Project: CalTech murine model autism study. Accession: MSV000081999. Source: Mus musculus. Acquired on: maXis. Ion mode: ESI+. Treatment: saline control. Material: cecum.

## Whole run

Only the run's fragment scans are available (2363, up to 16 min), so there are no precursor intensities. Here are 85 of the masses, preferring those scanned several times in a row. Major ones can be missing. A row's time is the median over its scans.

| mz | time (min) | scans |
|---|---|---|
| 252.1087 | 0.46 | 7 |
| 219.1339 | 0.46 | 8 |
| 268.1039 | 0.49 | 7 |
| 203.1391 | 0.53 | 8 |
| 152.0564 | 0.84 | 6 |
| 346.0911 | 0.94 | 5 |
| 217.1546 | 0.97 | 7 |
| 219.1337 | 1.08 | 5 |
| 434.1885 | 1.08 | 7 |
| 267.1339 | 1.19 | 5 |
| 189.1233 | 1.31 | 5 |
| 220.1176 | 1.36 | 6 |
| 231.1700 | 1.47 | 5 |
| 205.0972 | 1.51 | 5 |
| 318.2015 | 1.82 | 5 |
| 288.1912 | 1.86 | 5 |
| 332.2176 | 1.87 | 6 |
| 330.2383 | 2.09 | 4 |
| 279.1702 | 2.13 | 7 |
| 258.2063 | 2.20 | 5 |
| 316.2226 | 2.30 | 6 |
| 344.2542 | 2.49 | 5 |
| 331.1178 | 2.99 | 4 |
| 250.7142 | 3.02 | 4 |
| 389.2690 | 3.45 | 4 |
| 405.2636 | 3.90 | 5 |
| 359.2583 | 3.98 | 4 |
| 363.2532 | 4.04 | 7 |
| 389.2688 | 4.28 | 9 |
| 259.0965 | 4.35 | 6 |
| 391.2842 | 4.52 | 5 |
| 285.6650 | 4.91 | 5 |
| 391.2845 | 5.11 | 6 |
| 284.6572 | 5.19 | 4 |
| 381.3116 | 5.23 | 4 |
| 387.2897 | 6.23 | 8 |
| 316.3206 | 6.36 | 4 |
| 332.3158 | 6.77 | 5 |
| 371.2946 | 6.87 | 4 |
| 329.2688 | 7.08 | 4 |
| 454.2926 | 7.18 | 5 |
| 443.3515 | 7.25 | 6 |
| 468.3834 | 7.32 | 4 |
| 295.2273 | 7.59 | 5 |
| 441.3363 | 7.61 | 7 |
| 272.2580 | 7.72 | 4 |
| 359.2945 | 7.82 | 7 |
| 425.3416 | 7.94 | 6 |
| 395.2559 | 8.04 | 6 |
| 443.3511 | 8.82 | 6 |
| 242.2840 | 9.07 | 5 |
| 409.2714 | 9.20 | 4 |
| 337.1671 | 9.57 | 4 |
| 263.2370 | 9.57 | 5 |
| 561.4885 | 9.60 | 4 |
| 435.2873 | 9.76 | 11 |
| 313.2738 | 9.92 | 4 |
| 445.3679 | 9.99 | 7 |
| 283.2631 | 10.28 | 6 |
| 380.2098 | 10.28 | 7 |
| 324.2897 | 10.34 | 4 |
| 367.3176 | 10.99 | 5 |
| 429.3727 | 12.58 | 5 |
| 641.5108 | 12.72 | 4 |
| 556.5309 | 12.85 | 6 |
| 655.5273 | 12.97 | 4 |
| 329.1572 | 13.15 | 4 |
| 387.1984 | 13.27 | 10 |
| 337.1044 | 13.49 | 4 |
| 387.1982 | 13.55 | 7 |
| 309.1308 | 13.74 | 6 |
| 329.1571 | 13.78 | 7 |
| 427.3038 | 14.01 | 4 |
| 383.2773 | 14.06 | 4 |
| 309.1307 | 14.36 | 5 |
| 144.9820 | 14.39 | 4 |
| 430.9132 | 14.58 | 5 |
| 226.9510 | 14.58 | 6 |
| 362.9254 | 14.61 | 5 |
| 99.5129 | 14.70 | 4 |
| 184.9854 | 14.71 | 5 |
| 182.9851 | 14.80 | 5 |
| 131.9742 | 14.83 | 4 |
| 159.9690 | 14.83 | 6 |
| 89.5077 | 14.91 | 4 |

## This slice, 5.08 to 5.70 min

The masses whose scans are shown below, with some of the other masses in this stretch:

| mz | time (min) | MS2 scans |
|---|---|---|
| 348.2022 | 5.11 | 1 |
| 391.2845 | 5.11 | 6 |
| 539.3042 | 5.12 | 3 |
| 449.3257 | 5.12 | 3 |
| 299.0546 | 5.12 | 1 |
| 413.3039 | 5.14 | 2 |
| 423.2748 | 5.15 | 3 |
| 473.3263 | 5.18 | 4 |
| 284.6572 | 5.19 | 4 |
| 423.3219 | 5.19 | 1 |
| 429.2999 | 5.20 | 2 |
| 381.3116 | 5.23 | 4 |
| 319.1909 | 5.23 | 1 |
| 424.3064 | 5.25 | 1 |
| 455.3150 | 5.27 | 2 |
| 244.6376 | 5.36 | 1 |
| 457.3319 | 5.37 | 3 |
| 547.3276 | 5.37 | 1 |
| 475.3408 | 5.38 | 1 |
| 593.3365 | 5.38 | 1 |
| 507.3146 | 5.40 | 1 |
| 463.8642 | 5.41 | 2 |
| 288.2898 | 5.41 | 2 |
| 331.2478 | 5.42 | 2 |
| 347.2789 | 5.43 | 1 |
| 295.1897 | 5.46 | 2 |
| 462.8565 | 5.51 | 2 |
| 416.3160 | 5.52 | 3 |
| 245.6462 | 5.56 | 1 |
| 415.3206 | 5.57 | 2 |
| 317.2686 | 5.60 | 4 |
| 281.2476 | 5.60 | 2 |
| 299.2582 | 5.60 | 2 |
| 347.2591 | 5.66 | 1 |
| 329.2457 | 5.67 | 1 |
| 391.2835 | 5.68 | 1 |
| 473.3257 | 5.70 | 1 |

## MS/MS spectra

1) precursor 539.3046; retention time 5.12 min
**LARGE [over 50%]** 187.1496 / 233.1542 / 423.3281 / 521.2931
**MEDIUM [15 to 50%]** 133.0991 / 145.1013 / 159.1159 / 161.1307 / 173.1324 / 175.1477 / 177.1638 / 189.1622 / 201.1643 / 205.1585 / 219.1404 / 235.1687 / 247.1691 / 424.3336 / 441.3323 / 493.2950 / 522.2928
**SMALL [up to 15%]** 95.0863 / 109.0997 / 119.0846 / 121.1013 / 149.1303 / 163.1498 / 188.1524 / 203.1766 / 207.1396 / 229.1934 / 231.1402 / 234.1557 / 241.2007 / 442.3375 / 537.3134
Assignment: C29H47O7S+; most likely C29H46O7S as [M+H]+. No structure assigned. (p = 0.92).
Assigned peaks: m/z 95.0863 C7H11+ | m/z 119.0846 C9H11+ | m/z 121.1013 C9H13+ | m/z 145.1013 C11H13+ | m/z 159.1159 C12H15+ | m/z 173.1324 C13H17+ | m/z 175.1477 C13H19+ | m/z 177.1638 C13H21+ | m/z 201.1643 C15H21+ | m/z 205.1585 C14H21O+ | m/z 219.1404 C11H23O2S+ | m/z 231.1402 C12H23O2S+ | m/z 233.1542 C15H21O2+ | m/z 235.1687 C15H23O2+ | m/z 247.1691 C16H23O2+ | m/z 423.3281 C26H47O2S+ | m/z 521.2931 C29H45O6S+ loss of H2O

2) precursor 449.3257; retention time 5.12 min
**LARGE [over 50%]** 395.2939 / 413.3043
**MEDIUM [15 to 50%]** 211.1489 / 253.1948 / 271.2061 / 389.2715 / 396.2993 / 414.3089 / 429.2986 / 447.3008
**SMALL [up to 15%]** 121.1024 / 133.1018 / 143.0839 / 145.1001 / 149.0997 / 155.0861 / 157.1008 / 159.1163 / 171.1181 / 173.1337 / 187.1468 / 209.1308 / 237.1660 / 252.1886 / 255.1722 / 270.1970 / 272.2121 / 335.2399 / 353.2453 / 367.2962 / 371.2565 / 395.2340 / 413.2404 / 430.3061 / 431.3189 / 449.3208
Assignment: The ion is C27H45O5+. (p = 0.99). Likely class: Steroids and steroid derivatives.
Chance of each structure for C27H46O6 [M+H-H2O]+: CC(CCCC(C)C1C(O)CC2C3C(O)CC4CC(O)CCC4(C)C3CC(O)C21C)C(=O)O: 0.10 | not listed: 0.90
Assigned peaks: m/z 133.1018 C10H13+ | m/z 145.1001 C11H13+ | m/z 155.0861 C12H11+ | m/z 157.1008 C12H13+ | m/z 159.1163 C12H15+ | m/z 270.1970 C19H26O+• | m/z 271.2061 C19H27O+ | m/z 371.2565 C24H35O3+ | m/z 395.2939 C27H39O2+ loss of 3 H2O | m/z 413.3043 C27H41O3+ loss of 2 H2O | m/z 449.3208 precursor

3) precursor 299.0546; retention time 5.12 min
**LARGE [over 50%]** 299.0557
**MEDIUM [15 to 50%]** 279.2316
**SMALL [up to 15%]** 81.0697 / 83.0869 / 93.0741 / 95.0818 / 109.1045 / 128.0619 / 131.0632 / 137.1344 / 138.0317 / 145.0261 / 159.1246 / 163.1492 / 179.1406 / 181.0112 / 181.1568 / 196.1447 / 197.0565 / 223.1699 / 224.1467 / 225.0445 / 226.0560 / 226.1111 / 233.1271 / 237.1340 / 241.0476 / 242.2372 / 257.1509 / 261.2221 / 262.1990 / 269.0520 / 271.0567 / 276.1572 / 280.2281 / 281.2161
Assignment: Best ion formula, uncertain: C16H11O6+. A better scan would help confirm this.

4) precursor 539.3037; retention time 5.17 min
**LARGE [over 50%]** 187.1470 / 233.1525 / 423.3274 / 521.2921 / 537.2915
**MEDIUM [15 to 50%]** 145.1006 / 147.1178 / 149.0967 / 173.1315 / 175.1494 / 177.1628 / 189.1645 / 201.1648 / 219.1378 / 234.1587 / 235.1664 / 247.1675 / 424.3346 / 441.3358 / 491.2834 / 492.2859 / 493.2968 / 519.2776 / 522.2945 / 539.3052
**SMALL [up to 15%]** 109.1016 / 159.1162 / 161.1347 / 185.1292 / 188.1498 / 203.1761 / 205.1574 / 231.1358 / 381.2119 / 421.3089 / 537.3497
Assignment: C29H47O7S+; most likely C29H46O7S as [M+H]+. No structure assigned. (p = 0.94).
Assigned peaks: m/z 109.1016 C8H13+ | m/z 145.1006 C11H13+ | m/z 149.0967 C10H13O+ | m/z 159.1162 C12H15+ | m/z 173.1315 C13H17+ | m/z 177.1628 C13H21+ | m/z 187.1470 C14H19+ | m/z 189.1645 C14H21+ | m/z 219.1378 C14H19O2+ | m/z 233.1525 C15H21O2+ | m/z 423.3274 C26H47O2S+ | m/z 441.3358 C29H45O3+ loss of H2O4S | m/z 491.2834 C28H43O5S+ loss of CH4O2 | m/z 493.2968 C28H45O5S+ loss of CH2O2 | m/z 521.2921 C29H45O6S+ loss of H2O | m/z 539.3052 precursor

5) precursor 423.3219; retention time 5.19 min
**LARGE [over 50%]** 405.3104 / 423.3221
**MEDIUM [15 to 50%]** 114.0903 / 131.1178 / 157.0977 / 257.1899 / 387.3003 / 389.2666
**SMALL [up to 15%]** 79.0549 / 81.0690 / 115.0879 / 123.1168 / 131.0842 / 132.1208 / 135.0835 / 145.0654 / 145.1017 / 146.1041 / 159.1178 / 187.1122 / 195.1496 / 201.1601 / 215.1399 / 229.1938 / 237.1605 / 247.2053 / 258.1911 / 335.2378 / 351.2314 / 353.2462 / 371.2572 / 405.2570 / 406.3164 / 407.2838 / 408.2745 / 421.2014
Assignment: C24H43N2O4+; most likely C24H42N2O4 as [M+H]+. No structure assigned. (p = 0.82).
Assigned peaks: m/z 79.0549 C6H7+ | m/z 81.0690 C6H9+ | m/z 114.0903 C6H12NO+ | m/z 123.1168 C9H15+ | m/z 131.1178 C6H15N2O+ | m/z 145.0654 C10H9O+ | m/z 145.1017 C11H13+ | m/z 157.0977 C7H13N2O2+ | m/z 187.1122 C13H15O+ | m/z 195.1496 C11H19N2O+ | m/z 201.1601 C10H21N2O2+ | m/z 237.1605 C13H21N2O2+ | m/z 247.2053 C17H27O+ | m/z 387.3003 C24H39N2O2+ loss of 2 H2O | m/z 405.3104 C24H41N2O3+ loss of H2O | m/z 423.3221 precursor

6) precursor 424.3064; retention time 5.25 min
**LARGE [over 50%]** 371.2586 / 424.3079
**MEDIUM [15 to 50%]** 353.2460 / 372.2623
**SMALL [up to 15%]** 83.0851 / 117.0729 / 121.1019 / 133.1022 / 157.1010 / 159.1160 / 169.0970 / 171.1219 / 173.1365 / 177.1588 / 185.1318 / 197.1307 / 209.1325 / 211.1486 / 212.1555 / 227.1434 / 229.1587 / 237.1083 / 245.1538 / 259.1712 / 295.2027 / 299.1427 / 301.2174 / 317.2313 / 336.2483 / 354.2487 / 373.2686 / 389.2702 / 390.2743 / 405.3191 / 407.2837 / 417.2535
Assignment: The ion is C24H42NO5+. (p = 0.98). Likely class: Steroids and steroid derivatives.
Chance of each structure for C24H38O5 [M+NH4]+: 3-alpha-7-beta-12-keto, CC(CCC(=O)O)C1CCC2C3C(O)CC4CC(O)CCC4(C)C3CC(=O)C12C: 0.26 | 7-Ketodeoxycholic acid, CC(CCC(=O)O)C1CCC2C3C(=O)CC4CC(O)CCC4(C)C3CC(O)C12C: 0.12 | 3-Dehydrocholic acid, CC(CCC(=O)O)C1CCC2C3C(O)CC4CC(=O)CCC4(C)C3CC(O)C12C: 0.03 | not listed: 0.59
Assigned peaks: m/z 157.1010 C12H13+ | m/z 159.1160 C12H15+ | m/z 185.1318 C14H17+ | m/z 209.1325 C16H17+ | m/z 211.1486 C16H19+ | m/z 227.1434 C16H19O+ | m/z 229.1587 C16H21O+ | m/z 317.2313 C17H33O5+ | m/z 353.2460 C24H33O2+ | m/z 371.2586 C24H35O3+ loss of 2 H2O + NH3 | m/z 424.3079 precursor

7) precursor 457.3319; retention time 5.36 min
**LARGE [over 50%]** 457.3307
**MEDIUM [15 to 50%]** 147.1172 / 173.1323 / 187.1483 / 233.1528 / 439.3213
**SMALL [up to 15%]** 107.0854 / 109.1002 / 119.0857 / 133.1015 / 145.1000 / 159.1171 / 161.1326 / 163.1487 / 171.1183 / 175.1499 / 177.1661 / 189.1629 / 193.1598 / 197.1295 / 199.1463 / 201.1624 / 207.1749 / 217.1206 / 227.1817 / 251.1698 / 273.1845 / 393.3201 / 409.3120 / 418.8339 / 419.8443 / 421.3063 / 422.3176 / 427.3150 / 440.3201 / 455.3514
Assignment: The ion is C29H45O4+. (p = 0.96).
Assigned peaks: m/z 107.0854 C8H11+ | m/z 109.1002 C8H13+ | m/z 119.0857 C9H11+ | m/z 133.1015 C10H13+ | m/z 147.1172 C11H15+ | m/z 159.1171 C12H15+ | m/z 161.1326 C12H17+ | m/z 163.1487 C12H19+ | m/z 173.1323 C13H17+ | m/z 187.1483 C14H19+ | m/z 189.1629 C14H21+ | m/z 207.1749 C14H23O+ | m/z 233.1528 C15H21O2+ | m/z 273.1845 C18H25O2+ | m/z 422.3176 C29H42O2+• | m/z 439.3213 C29H43O3+ loss of H2O | m/z 457.3307 precursor

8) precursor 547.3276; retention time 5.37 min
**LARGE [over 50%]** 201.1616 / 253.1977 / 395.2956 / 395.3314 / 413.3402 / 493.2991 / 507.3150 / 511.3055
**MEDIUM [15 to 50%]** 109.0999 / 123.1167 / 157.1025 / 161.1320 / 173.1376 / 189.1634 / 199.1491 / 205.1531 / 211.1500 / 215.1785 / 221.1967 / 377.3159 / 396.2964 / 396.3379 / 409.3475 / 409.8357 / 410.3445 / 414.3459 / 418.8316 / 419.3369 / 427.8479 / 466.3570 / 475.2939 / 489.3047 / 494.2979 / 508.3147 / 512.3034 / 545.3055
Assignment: Neutral losses: 2 H2O to 511.3055. Low-mass fragments fit 161.1320 C12H17+, 123.1167 C9H15+. No formula scored well. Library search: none.

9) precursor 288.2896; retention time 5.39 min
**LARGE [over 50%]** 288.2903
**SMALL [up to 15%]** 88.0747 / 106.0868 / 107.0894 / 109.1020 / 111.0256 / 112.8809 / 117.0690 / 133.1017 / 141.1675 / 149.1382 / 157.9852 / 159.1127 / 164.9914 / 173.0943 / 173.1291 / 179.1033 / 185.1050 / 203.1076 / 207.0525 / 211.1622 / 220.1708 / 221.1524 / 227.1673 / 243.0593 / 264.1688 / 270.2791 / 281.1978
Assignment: The ion is C17H38NO2+. (p = 0.98).
Assigned peaks: m/z 88.0747 C4H10NO+ | m/z 106.0868 C4H12NO2+ | m/z 109.1020 C8H13+ | m/z 270.2791 C17H36NO+ loss of H2O | m/z 288.2903 precursor

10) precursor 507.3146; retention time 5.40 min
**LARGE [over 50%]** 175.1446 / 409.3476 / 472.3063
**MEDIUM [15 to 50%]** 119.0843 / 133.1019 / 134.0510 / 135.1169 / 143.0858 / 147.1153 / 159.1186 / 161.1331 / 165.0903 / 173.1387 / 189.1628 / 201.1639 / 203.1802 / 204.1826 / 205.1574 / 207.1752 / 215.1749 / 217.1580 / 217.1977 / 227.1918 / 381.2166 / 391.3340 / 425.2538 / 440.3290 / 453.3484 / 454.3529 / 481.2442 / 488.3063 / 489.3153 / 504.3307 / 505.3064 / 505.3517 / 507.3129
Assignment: Low-mass fragments fit 143.0858 C11H11+, 135.1169 C10H15+. No formula scored well. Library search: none.

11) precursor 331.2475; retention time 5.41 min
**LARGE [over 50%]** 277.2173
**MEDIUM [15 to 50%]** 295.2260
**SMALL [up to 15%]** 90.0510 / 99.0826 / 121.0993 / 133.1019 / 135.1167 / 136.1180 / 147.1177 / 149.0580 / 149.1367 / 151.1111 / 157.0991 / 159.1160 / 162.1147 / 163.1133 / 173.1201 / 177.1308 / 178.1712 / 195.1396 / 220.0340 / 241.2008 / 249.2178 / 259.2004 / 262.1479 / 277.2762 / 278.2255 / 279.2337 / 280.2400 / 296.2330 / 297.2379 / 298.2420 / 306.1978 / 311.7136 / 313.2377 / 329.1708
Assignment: The ion is C18H35O5+. A better scan would help confirm this.

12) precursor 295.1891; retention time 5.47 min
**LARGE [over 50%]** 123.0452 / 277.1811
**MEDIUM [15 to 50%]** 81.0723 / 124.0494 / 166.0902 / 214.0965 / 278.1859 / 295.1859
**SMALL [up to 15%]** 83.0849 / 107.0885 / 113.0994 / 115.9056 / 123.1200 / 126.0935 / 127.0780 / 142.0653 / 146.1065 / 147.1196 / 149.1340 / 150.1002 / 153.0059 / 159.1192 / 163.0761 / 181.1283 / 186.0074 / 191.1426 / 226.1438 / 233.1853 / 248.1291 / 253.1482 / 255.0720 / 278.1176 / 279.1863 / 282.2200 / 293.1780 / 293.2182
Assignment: The ion is C17H27O4+. A better scan would help confirm this.

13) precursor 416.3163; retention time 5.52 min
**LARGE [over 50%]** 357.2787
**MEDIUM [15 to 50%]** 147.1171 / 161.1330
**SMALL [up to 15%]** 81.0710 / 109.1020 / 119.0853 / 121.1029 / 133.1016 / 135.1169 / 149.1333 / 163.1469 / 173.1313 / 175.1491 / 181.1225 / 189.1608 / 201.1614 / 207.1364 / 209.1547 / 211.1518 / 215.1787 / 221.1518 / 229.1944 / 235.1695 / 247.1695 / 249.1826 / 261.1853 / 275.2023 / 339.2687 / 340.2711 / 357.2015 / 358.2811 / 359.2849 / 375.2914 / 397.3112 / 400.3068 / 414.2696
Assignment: The ion is C26H42NO3+. (p = 0.96). Likely class: Steroids and steroid derivatives.
Assigned peaks: m/z 133.1016 C10H13+ | m/z 135.1169 C10H15+ | m/z 147.1171 C11H15+ | m/z 149.1333 C11H17+ | m/z 161.1330 C12H17+ | m/z 181.1225 C11H17O2+ | m/z 215.1787 C16H23+ | m/z 247.1695 C16H23O2+ | m/z 339.2687 C24H35O+ loss of C2H7NO2 | m/z 357.2787 C24H37O2+ loss of C2H5NO

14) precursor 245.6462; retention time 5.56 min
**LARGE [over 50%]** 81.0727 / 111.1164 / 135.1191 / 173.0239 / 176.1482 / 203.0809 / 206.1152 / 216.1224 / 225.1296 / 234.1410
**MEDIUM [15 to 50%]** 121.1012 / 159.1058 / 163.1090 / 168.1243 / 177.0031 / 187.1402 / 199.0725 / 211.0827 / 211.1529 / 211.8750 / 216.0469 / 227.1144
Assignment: No formula scored well. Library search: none.

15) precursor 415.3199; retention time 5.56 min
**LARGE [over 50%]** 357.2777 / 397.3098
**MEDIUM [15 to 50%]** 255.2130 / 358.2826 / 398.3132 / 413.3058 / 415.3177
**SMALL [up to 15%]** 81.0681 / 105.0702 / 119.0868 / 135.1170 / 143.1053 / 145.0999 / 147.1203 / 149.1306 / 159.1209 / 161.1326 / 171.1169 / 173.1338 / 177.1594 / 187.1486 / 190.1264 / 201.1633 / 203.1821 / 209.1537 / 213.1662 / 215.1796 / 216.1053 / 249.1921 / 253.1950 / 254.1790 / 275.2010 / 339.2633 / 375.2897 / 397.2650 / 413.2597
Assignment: The ion is C27H43O3+. (p = 1.00).
Assigned peaks: m/z 105.0702 C8H9+ | m/z 135.1170 C10H15+ | m/z 161.1326 C12H17+ | m/z 171.1169 C13H15+ | m/z 187.1486 C14H19+ | m/z 201.1633 C15H21+ | m/z 209.1537 C13H21O2+ | m/z 215.1796 C16H23+ | m/z 253.1950 C19H25+ | m/z 275.2010 C18H27O2+ | m/z 357.2777 C24H37O2+ loss of C3H6O | m/z 375.2897 C24H39O3+ loss of C3H4 | m/z 397.3098 C27H41O2+ loss of H2O | m/z 415.3177 precursor

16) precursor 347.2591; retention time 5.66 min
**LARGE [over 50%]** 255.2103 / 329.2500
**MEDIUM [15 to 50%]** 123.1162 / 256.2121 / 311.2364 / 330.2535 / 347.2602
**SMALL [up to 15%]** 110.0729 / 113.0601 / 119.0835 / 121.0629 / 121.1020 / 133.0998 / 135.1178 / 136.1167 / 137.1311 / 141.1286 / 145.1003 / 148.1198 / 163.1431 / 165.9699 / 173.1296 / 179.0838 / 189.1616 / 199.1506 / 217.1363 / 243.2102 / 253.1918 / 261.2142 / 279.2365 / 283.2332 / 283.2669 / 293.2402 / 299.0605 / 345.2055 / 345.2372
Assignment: Low-mass fragments fit 123.1162 C9H15+, 113.0601 C6H9O2+. No formula scored well. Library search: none.

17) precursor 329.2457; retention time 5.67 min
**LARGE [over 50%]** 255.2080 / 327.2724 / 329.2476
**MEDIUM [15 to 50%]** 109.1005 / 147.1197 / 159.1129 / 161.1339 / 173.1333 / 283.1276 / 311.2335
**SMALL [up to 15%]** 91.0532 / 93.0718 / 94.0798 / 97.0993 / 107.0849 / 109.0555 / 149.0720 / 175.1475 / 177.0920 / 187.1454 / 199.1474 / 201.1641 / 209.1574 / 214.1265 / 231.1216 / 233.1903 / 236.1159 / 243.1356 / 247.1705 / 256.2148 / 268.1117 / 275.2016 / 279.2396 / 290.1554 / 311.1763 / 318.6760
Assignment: Low-mass fragments fit 109.1005 C8H13+, 107.0849 C8H11+. No formula scored well. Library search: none.

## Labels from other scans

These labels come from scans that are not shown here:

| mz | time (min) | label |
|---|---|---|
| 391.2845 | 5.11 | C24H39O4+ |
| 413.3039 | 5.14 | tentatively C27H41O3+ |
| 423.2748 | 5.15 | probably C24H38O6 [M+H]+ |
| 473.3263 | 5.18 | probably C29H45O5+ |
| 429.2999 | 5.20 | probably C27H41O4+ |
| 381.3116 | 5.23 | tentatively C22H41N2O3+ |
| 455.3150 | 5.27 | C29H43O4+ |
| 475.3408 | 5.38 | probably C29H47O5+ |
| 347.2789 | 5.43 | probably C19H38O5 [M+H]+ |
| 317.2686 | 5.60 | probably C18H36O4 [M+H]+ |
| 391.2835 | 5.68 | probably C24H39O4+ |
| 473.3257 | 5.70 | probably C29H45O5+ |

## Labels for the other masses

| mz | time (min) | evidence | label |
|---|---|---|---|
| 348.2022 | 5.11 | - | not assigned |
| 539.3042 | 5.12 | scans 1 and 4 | probably C29H46O7S [M+H]+ |
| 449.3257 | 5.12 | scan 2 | C27H45O5+ |
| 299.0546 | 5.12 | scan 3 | tentatively C16H11O6+ |
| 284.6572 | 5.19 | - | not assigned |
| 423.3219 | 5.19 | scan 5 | probably C24H42N2O4 [M+H]+ |
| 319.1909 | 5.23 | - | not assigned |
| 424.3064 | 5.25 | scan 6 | C24H42NO5+ |
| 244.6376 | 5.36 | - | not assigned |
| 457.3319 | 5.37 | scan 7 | C29H45O4+ |
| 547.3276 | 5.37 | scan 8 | not assigned |
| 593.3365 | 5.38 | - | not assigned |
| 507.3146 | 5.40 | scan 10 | not assigned |
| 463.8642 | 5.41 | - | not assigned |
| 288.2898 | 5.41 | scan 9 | C17H38NO2+ |
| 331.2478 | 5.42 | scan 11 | probably C18H35O5+ |
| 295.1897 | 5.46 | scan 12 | probably C17H27O4+ |
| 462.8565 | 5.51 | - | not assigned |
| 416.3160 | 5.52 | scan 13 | C26H42NO3+ |
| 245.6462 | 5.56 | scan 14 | not assigned |
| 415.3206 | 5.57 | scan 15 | C27H43O3+ |
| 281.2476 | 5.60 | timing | probably [M+H-2H2O]+ of the molecule that gives 317.2686 (C18H36O4) |
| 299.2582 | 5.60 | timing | probably [M+H-H2O]+ of the molecule that gives 317.2686 (C18H36O4) |
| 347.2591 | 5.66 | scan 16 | not assigned |
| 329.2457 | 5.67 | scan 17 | not assigned |

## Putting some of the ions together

- At 5.60 min, 3 masses probably come from one molecule, C18H36O4: 317.2686 [M+H]+, 299.2582 [M+H-H2O]+ and 281.2476 [M+H-2H2O]+.